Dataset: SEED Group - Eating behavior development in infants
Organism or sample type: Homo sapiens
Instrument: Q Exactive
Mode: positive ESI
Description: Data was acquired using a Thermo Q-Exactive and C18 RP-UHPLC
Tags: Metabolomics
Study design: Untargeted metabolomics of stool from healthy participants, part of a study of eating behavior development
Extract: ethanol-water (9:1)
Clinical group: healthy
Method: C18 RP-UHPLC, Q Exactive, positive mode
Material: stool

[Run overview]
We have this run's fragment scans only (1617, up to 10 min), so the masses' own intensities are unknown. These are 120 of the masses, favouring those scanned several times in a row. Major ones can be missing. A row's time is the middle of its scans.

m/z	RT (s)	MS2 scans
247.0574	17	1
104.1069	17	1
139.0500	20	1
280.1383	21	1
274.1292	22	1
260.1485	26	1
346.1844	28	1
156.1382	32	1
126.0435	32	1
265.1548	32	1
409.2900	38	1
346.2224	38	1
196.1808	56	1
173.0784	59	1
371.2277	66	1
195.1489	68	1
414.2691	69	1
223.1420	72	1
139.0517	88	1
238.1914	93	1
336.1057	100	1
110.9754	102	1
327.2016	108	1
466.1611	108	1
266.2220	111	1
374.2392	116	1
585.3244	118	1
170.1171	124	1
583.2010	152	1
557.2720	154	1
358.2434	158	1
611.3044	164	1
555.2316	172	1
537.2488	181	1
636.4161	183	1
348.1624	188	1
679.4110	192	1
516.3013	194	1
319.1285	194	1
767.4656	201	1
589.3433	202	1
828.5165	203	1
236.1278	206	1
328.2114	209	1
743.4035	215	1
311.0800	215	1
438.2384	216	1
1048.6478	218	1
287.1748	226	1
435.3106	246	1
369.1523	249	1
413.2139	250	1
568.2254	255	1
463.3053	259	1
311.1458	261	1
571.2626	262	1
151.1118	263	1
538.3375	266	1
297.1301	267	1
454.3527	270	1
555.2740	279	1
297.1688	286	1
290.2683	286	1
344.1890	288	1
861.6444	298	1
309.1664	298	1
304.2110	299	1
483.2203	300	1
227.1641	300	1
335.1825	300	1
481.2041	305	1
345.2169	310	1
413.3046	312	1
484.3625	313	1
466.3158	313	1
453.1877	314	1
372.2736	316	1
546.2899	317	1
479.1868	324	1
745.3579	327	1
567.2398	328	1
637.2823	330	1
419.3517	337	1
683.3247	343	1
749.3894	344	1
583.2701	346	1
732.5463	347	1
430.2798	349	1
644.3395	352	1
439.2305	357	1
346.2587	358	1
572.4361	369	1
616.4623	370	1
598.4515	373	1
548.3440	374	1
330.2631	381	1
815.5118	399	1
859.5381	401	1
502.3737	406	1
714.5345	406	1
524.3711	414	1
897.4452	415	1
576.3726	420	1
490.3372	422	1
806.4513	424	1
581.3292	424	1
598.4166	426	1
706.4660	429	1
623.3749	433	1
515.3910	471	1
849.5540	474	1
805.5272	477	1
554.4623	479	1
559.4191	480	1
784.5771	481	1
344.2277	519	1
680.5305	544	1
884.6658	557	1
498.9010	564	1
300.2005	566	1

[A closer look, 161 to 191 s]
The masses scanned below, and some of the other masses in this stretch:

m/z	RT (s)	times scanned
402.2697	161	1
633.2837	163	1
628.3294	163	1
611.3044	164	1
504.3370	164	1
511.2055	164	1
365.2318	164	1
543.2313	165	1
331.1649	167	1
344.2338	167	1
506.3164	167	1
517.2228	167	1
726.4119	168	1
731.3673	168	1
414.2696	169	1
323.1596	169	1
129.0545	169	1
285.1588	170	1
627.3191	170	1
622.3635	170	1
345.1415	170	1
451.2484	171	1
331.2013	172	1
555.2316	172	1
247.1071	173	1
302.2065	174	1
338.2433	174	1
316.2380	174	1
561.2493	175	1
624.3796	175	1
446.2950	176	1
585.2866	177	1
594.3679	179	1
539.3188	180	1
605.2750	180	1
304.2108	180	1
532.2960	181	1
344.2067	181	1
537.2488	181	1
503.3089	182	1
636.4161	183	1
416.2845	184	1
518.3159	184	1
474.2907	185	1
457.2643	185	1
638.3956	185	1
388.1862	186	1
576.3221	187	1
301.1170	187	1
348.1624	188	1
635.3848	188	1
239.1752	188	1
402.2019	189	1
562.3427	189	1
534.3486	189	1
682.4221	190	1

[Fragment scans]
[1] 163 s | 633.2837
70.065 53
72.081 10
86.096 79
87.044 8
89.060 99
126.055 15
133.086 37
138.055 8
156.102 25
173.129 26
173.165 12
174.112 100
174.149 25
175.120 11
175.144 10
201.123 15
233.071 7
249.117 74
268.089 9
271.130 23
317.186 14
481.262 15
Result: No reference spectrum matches. No formula scored well. Small ions: 174.149 C9H20NO2+, 173.165 C9H21N2O+, 156.102 C8H14NO2+, 138.055 C7H8NO2+, 126.055 C6H8NO2+, 89.060 C4H9O2+, 87.044 C4H7O2+, 86.096 C5H12N+, 72.081 C4H10N+, 70.065 C4H8N+. Often a marker: 89.060 (polyethylene glycol unit), 86.096 (leucine or isoleucine immonium), 70.065 (proline immonium); isomers are possible.

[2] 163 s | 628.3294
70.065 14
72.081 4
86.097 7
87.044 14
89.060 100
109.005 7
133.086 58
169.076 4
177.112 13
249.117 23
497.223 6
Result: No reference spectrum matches. No formula scored well. Small ions: 89.060 C4H9O2+, 87.044 C4H7O2+, 86.097 C5H12N+, 70.065 C4H8N+. Often a marker: 89.060 (polyethylene glycol unit); isomers are possible.

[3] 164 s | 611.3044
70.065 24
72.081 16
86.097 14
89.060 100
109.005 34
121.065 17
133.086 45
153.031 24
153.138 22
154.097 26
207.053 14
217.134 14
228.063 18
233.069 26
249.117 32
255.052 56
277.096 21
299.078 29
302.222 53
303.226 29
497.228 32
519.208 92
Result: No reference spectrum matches. No formula scored well. Small ions: 154.097 C7H12N3O+, 153.138 C9H17N2+, 121.065 C8H9O+, 89.060 C4H9O2+, 86.097 C5H12N+, 72.081 C4H10N+, 70.065 C4H8N+. Often a marker: 89.060 (polyethylene glycol unit), 70.065 (proline immonium); isomers are possible.

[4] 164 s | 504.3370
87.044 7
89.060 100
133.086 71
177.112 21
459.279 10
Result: [M+NH4]+ of C22H46O11; best candidate, uncertain: CCOCCOCCOCCOCCOCCOCCOCCOCCOCCOCCO. Class: Organooxygen compounds.
Possible structures for C22H46O11 [M+NH4]+ (probability): CCOCCOCCOCCOCCOCCOCCOCCOCCOCCOCCO: 0.64; OCCOCCOCCOCCOCCCCOCCOCCOCCOCCOCCO: 0.03; not listed: 0.33
Peak formulas, by exact mass: 87.044: C4H7O2+; 89.060: C4H9O2+; 177.112: C8H17O4+; 459.279: C20H43O11+ (C2H7N lost)

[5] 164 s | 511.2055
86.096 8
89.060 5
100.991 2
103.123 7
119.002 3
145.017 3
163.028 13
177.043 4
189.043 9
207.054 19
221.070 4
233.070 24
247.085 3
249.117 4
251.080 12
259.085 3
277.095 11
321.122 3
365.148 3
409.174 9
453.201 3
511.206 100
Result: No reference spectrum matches. No formula scored well. Neutral losses: C6H10O4 to 365.148. Small ions: 103.123 C5H15N2+, 89.060 C4H9O2+, 86.096 C5H12N+. Often a marker: 89.060 (polyethylene glycol unit), 86.096 (leucine or isoleucine immonium); isomers are possible.

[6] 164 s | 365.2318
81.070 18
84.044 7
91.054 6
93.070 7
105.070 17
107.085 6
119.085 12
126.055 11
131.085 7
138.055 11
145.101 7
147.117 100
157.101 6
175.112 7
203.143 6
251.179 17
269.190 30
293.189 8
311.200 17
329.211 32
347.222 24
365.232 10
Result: Composition C21H33O5+; not identified further.
Peak formulas, by exact mass: 81.070: C6H9+; 91.054: C7H7+; 93.070: C7H9+; 105.070: C8H9+; 107.085: C8H11+; 119.085: C9H11+; 131.085: C10H11+; 145.101: C11H13+; 147.117: C11H15+; 157.101: C12H13+; 175.112: C12H15O+ (C9H18O4 lost); 203.143: C14H19O+ (C7H14O4 lost); 251.179: C19H23+; 269.190: C19H25O+; 293.189: C21H25O+; 311.200: C21H27O2+ (3 H2O lost); 329.211: C21H29O3+ (2 H2O lost); 347.222: C21H31O4+ (H2O lost); 365.232: C21H33O5+ (precursor)

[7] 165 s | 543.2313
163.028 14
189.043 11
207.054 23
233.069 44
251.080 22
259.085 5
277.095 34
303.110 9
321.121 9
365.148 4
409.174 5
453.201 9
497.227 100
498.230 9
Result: Ion formula probably C26H36N2NaO9+. This ion alone may not settle the call.
Peak formulas, by exact mass: 189.043: C11H6N2Na+; 233.069: C13H10N2NaO+; 251.080: C13H12N2NaO2+; 259.085: C15H12N2NaO+; 277.095: C15H14N2NaO2+; 303.110: C17H16N2NaO2+; 321.121: C17H18N2NaO3+; 365.148: C19H22N2NaO4+ (C7H14O5 lost); 409.174: C21H26N2NaO5+ (C5H10O4 lost); 497.227: C25H34N2NaO7+ (CH2O2 lost)

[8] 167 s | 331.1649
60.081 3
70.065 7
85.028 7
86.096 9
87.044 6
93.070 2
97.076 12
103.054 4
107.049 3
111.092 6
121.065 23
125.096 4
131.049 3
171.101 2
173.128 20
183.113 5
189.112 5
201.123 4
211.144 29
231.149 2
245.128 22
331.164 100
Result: Ion C18H23N2O4+, likely [M+H]+ of C18H22N2O4; structure open. This scan alone may not settle the call.
Peak formulas, by exact mass: 60.081: C3H10N+; 70.065: C4H8N+; 85.028: C4H5O2+; 86.096: C5H12N+; 87.044: C4H7O2+; 93.070: C7H9+; 97.076: C5H9N2+; 103.054: C8H7+; 107.049: C7H7O+; 111.092: C6H11N2+; 121.065: C8H9O+; 125.096: C8H13O+; 131.049: C9H7O+; 171.101: C9H15O3+ (C9H8N2O lost); 173.128: C8H17N2O2+ (C10H6O2 lost); 183.113: C9H15N2O2+ (C9H8O2 lost); 189.112: C9H17O4+ (C9H6N2 lost); 201.123: C9H17N2O3+ (C9H6O lost); 211.144: C11H19N2O2+ (C7H4O2 lost); 231.149: C14H19N2O+ (C4H4O3 lost); 245.128: C14H17N2O2+ (C4H6O2 lost); 331.164: C18H23N2O4+ (precursor)

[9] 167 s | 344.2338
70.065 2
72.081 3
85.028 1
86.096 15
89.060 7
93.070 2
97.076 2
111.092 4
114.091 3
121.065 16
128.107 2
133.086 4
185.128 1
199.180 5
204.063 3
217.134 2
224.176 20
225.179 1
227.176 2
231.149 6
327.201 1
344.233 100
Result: Ion formula probably C20H30N3O2+.
Peak formulas, by exact mass: 70.065: C4H8N+; 72.081: C4H10N+; 85.028: C4H5O2+; 86.096: C5H12N+; 93.070: C7H9+; 97.076: C5H9N2+; 111.092: C6H11N2+; 114.091: C6H12NO+; 121.065: C8H9O+; 128.107: C7H14NO+; 185.128: C9H17N2O2+ (C11H13N lost); 199.180: C11H23N2O+ (C9H7NO lost); 217.134: C13H17N2O+ (C7H13NO lost); 224.176: C12H22N3O+ (C8H8O lost); 227.176: C12H23N2O2+ (C8H7N lost); 231.149: C14H19N2O+ (C6H11NO lost); 344.233: C20H30N3O2+ (precursor)

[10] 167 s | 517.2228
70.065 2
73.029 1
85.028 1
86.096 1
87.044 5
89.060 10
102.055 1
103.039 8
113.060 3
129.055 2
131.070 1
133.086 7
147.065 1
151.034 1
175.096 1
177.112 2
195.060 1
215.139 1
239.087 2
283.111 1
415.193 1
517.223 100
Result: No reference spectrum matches. Formula candidates: C19H37N2O14+ 0.44. Small ions: 131.070 C6H11O3+, 129.055 C6H9O3+, 113.060 C6H9O2+, 103.039 C4H7O3+, 102.055 C4H8NO2+, 89.060 C4H9O2+, 87.044 C4H7O2+, 86.096 C5H12N+, 85.028 C4H5O2+, 73.029 C3H5O2+, 70.065 C4H8N+. Often a marker: 89.060 (polyethylene glycol unit), 70.065 (proline immonium); isomers are possible.

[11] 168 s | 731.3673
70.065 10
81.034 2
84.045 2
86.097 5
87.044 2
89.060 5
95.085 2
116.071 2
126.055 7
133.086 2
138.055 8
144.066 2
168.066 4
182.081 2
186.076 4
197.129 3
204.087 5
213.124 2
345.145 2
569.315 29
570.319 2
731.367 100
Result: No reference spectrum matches. No formula scored well. Neutral losses: C6H10O5 to 569.315. Small ions: 168.066 C8H10NO3+, 144.066 C6H10NO3+, 138.055 C7H8NO2+, 126.055 C6H8NO2+, 116.071 C5H10NO2+, 95.085 C7H11+, 89.060 C4H9O2+, 87.044 C4H7O2+, 86.097 C5H12N+, 84.045 C4H6NO+, 81.034 C5H5O+, 70.065 C4H8N+. Often a marker: 89.060 (polyethylene glycol unit), 86.097 (leucine or isoleucine immonium), 70.065 (proline immonium); isomers are possible.

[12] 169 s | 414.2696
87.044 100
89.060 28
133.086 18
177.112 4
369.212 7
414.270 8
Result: Ion formula probably C18H40NO9+.
Possible structures for C18H36O9 [M+NH4]+ (probability): C=COCCOCCOCCOCCOCCOCCOCCOCCO: 0.34; not listed: 0.66
Peak formulas, by exact mass: 87.044: C4H7O2+; 89.060: C4H9O2+; 177.112: C8H17O4+; 369.212: C16H33O9+ (C2H7N lost); 414.270: C18H40NO9+ (precursor)

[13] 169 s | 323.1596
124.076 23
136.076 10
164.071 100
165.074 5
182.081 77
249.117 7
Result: Ion formula probably C16H23N2O5+.
Peak formulas, by exact mass: 124.076: C7H10NO+ (C9H13NO4 lost); 136.076: C8H10NO+ (C8H13NO4 lost); 164.071: C9H10NO2+ (C7H13NO3 lost); 182.081: C9H12NO3+ (C7H11NO2 lost)

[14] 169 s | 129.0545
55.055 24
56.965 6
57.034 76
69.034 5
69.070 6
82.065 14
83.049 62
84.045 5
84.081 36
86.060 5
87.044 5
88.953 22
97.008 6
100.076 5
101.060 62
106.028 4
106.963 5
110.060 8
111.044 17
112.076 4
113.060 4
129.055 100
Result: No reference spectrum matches. No formula scored well. Neutral losses: H2O to 111.044, CO to 101.060, CH2O2 to 83.049, C2H2O3 to 55.055. Small ions: 113.060 C6H9O2+, 111.044 C6H7O2+, 101.060 C5H9O2+, 87.044 C4H7O2+, 84.045 C4H6NO+, 83.049 C5H7O+, 69.070 C5H9+, 69.034 C4H5O+, 57.034 C3H5O+, 55.055 C4H7+.

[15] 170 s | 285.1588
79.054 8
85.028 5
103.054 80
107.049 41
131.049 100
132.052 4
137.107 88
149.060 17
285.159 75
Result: Composition C17H21N2O2+; not identified further.
Peak formulas, by exact mass: 79.054: C6H7+; 85.028: C4H5O2+; 103.054: C8H7+ (C9H14N2O2 lost); 107.049: C7H7O+ (C10H14N2O lost); 131.049: C9H7O+ (C8H14N2O lost); 137.107: C8H13N2+ (C9H8O2 lost); 149.060: C9H9O2+ (C8H12N2 lost); 285.159: C17H21N2O2+ (precursor)

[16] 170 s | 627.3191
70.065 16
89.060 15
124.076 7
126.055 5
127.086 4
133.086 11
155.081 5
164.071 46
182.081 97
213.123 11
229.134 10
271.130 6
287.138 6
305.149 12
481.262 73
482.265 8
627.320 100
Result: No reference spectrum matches. No formula scored well. Neutral losses: C6H10O4 to 481.262. Small ions: 126.055 C6H8NO2+, 124.076 C7H10NO+, 89.060 C4H9O2+, 70.065 C4H8N+. Often a marker: 89.060 (polyethylene glycol unit), 70.065 (proline immonium); isomers are possible.

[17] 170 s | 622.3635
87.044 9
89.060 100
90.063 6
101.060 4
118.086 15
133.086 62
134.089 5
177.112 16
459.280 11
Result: Ion C26H56NO15+, likely [M+NH4]+ of C26H52O15; structure open.
Possible structures for C26H52O15 [M+NH4]+ (probability): CC1OC(OCCOCCOCCOCCOCCOCCOCCOCCOCCOCCO)C(O)C(O)C1O (in silico): 0.08; O=C(CO)OCCOCCOCCOCCOCCOCCOCCOCCOCCOCCOCCOCCO: 0.04; O=C(CCOCCOCCOCCOCCOCCOCCOCCOCCOCCOCCO)OCC(O)CO (in silico): 0.03; not listed: 0.85
Peak formulas, by exact mass: 87.044: C4H7O2+; 89.060: C4H9O2+; 101.060: C5H9O2+; 177.112: C8H17O4+; 459.280: C20H43O11+ (C6H13NO4 lost)

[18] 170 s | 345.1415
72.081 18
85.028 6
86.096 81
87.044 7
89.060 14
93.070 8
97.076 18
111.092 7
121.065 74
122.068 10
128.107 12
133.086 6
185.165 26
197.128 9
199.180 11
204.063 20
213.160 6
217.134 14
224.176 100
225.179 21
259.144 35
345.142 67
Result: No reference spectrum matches. No formula scored well. Small ions: 128.107 C7H14NO+, 121.065 C8H9O+, 111.092 C6H11N2+, 97.076 C5H9N2+, 93.070 C7H9+, 89.060 C4H9O2+, 87.044 C4H7O2+, 86.096 C5H12N+, 85.028 C4H5O2+, 72.081 C4H10N+. Often a marker: 86.096 (leucine or isoleucine immonium); isomers are possible.

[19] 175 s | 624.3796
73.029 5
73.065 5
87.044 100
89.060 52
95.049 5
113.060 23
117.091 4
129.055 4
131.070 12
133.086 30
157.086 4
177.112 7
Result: Composition C26H58NO15+; not identified further. This ion alone may not settle the call.
Peak formulas, by exact mass: 73.029: C3H5O2+; 73.065: C4H9O+; 87.044: C4H7O2+; 89.060: C4H9O2+; 95.049: C6H7O+; 113.060: C6H9O2+; 117.091: C6H13O2+; 129.055: C6H9O3+; 131.070: C6H11O3+; 157.086: C8H13O3+; 177.112: C8H17O4+

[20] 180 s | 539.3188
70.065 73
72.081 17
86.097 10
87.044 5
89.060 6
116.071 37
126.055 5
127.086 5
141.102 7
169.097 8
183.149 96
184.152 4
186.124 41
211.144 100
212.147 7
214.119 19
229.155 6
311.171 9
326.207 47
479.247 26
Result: Ion C25H43N6O7+, likely [M+H]+ of C25H42N6O7; structure open. Class: Polypeptides.
Possible structures for C25H42N6O7 [M+H]+ (probability): CCC(C)C(NC(=O)C1CCCN1C(=O)C(NC(=O)C(N)CC(N)=O)C(C)C)C(=O)N1CCCC1C(=O)O (in silico): 0.08; CC(C)CC(NC(=O)C1CCCN1C(=O)C(NC(=O)C(N)CC(N)=O)C(C)C)C(=O)N1CCCC1C(=O)O (in silico): 0.05; not listed: 0.87
Peak formulas, by exact mass: 70.065: C4H8N+; 72.081: C4H10N+; 86.097: C5H12N+; 87.044: C4H7O2+; 116.071: C5H10NO2+; 126.055: C6H8NO2+; 127.086: C6H11N2O+; 141.102: C7H13N2O+; 169.097: C8H13N2O2+; 183.149: C10H19N2O+; 186.124: C8H16N3O2+; 211.144: C11H19N2O2+; 214.119: C9H16N3O3+; 229.155: C11H21N2O3+; 311.171: C14H23N4O4+; 326.207: C16H28N3O4+

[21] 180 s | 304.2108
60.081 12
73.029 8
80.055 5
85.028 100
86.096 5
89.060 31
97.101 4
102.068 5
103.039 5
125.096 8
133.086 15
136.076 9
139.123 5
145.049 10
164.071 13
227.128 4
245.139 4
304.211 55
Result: CAR 8:0;O, C15H29NO5, [M+H]+; acylcarnitine by its class-specific fragments.
Peak formulas, by exact mass: 60.081: C3H10N+; 73.029: C3H5O2+; 85.028: C4H5O2+; 86.096: C5H12N+; 89.060: C4H9O2+; 97.101: C7H13+; 103.039: C4H7O3+; 125.096: C8H13O+ (C7H17NO4 lost); 136.076: C8H10NO+; 145.049: C6H9O4+ (C9H21NO lost); 164.071: C9H10NO2+; 227.128: C12H19O4+; 245.139: C12H21O5+ (C3H9N lost); 304.211: C15H30NO5+ (precursor)

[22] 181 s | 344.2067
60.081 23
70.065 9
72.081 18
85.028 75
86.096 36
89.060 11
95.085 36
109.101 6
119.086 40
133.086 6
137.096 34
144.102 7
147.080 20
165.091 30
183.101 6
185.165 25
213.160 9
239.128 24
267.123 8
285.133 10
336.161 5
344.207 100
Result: Fragments are those of a acylcarnitine. Mass fits CAR 10:2;O2, C17H29NO6, as [M+H]+.
Peak formulas, by exact mass: 60.081: C3H10N+; 70.065: C4H8N+; 72.081: C4H10N+; 85.028: C4H5O2+; 86.096: C5H12N+; 89.060: C4H9O2+; 95.085: C7H11+; 109.101: C8H13+; 119.086: C9H11+; 137.096: C9H13O+; 144.102: C7H14NO2+; 147.080: C10H11O+; 165.091: C10H13O2+ (C7H17NO4 lost); 183.101: C10H15O3+ (C7H15NO3 lost); 239.128: C13H19O4+ (C4H11NO2 lost); 267.123: C14H19O5+; 285.133: C14H21O6+ (C3H9N lost); 344.207: C17H30NO6+ (precursor)

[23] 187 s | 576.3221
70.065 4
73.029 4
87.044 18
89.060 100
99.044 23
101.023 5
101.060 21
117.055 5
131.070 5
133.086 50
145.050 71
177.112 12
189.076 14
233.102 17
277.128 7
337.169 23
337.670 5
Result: Ion C24H50NO14+, likely [M+NH4]+ of C24H46O14; structure open.
Possible structures for C24H46O14 [M+NH4]+ (probability): O=C(O)CCC(=O)OCCOCCOCCOCCOCCOCCOCCOCCOCCOCCO (in silico): 0.16; not listed: 0.84
Peak formulas, by exact mass: 73.029: C3H5O2+; 87.044: C4H7O2+; 89.060: C4H9O2+; 99.044: C5H7O2+; 101.023: C4H5O3+; 101.060: C5H9O2+; 117.055: C5H9O3+; 131.070: C6H11O3+; 145.050: C6H9O4+; 177.112: C8H17O4+; 189.076: C8H13O5+; 233.102: C10H17O6+; 277.128: C12H21O7+

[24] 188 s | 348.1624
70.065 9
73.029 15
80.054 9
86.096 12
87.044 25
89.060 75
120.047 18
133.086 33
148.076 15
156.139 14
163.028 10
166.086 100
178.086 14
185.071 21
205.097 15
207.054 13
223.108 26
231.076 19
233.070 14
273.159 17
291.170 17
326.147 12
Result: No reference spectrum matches. No formula scored well. Small ions: 156.139 C9H18NO+, 89.060 C4H9O2+, 87.044 C4H7O2+, 86.096 C5H12N+, 73.029 C3H5O2+, 70.065 C4H8N+. Often a marker: 89.060 (polyethylene glycol unit); isomers are possible.

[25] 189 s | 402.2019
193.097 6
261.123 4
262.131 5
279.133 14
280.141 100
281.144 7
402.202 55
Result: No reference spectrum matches. Formula candidates: C21H28N3O5+ 0.86. If right, neutral C21H27N3O5, [M+H]+. Assuming C21H28N3O5+: peaks explained: 279.133 C14H19N2O4+, 261.123 C14H17N2O3+, 193.097 C10H13N2O2+.

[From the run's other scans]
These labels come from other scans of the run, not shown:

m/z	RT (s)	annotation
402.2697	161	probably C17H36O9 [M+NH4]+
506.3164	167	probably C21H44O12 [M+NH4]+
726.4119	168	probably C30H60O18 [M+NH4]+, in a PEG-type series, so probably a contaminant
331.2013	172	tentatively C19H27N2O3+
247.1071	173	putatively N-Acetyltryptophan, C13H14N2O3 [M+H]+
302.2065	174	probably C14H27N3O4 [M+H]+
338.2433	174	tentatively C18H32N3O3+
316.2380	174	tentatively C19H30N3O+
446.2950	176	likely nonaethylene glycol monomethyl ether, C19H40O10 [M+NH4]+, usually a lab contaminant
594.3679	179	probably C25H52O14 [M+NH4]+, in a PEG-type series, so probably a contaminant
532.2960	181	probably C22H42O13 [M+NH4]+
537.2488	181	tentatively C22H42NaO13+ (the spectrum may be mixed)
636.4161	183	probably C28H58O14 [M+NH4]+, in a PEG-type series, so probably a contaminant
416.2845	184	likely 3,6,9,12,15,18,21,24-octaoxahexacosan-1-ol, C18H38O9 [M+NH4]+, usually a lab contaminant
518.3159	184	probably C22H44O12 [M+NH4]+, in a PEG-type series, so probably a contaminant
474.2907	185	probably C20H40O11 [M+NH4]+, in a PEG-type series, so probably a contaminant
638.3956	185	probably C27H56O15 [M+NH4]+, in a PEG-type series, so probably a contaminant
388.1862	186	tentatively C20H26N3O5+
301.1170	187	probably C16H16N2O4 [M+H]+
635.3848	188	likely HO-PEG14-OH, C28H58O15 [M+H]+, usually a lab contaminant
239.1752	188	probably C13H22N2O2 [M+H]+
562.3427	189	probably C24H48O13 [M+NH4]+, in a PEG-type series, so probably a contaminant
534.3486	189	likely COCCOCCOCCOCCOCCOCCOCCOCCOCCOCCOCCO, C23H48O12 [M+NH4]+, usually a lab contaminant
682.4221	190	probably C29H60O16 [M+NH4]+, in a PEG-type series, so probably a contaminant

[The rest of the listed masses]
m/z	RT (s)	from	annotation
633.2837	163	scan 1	unlabelled
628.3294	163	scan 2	unlabelled
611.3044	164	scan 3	unlabelled
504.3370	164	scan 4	tentatively CCOCCOCCOCCOCCOCCOCCOCCOCCOCCOCCO, C22H46O11 [M+NH4]+, usually a lab contaminant
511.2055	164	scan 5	unlabelled
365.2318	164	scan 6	C21H33O5+
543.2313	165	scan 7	tentatively C26H36N2NaO9+
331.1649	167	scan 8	probably C18H22N2O4 [M+H]+
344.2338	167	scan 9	tentatively C20H30N3O2+
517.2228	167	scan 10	unlabelled
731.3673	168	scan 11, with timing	probably [M+Na]+ of the molecule that gives 726.4119 (C30H60O18), in a PEG-type series, so probably a contaminant
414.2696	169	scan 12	tentatively C18H40NO9+
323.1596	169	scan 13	tentatively C16H23N2O5+
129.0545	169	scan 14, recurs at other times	unlabelled (perhaps background, or a peak's tail)
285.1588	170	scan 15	C17H21N2O2+
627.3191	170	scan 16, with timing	probably [M+Na]+ of the molecule that gives 622.3635 (C26H52O15)
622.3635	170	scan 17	probably C26H52O15 [M+NH4]+
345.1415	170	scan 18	unlabelled
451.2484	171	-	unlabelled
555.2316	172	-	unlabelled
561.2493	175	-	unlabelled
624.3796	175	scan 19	probably C26H58NO15+
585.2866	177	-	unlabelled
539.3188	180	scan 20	probably C25H42N6O7 [M+H]+
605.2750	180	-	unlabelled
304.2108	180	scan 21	CAR 8:0;O, C15H29NO5 [M+H]+
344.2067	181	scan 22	CAR 10:2;O2, C17H29NO6 [M+H]+
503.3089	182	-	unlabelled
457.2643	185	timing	probably [M+H]+ of the molecule that gives 474.2907 (C20H40O11), in a PEG-type series, so probably a contaminant
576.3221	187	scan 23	probably C24H46O14 [M+NH4]+
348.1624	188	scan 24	unlabelled
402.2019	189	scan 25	unlabelled

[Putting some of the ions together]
- At 168 s, 2 masses probably come from one molecule, C30H60O18, in a PEG-type series, so probably a contaminant: 726.4119 [M+NH4]+ and 731.3673 [M+Na]+.
- At 170 s, 2 masses probably come from one molecule, C26H52O15: 622.3635 [M+NH4]+ and 627.3191 [M+Na]+.
- At 185 s, 2 masses probably come from one molecule, C20H40O11, in a PEG-type series, so probably a contaminant: 474.2907 [M+NH4]+ and 457.2643 [M+H]+.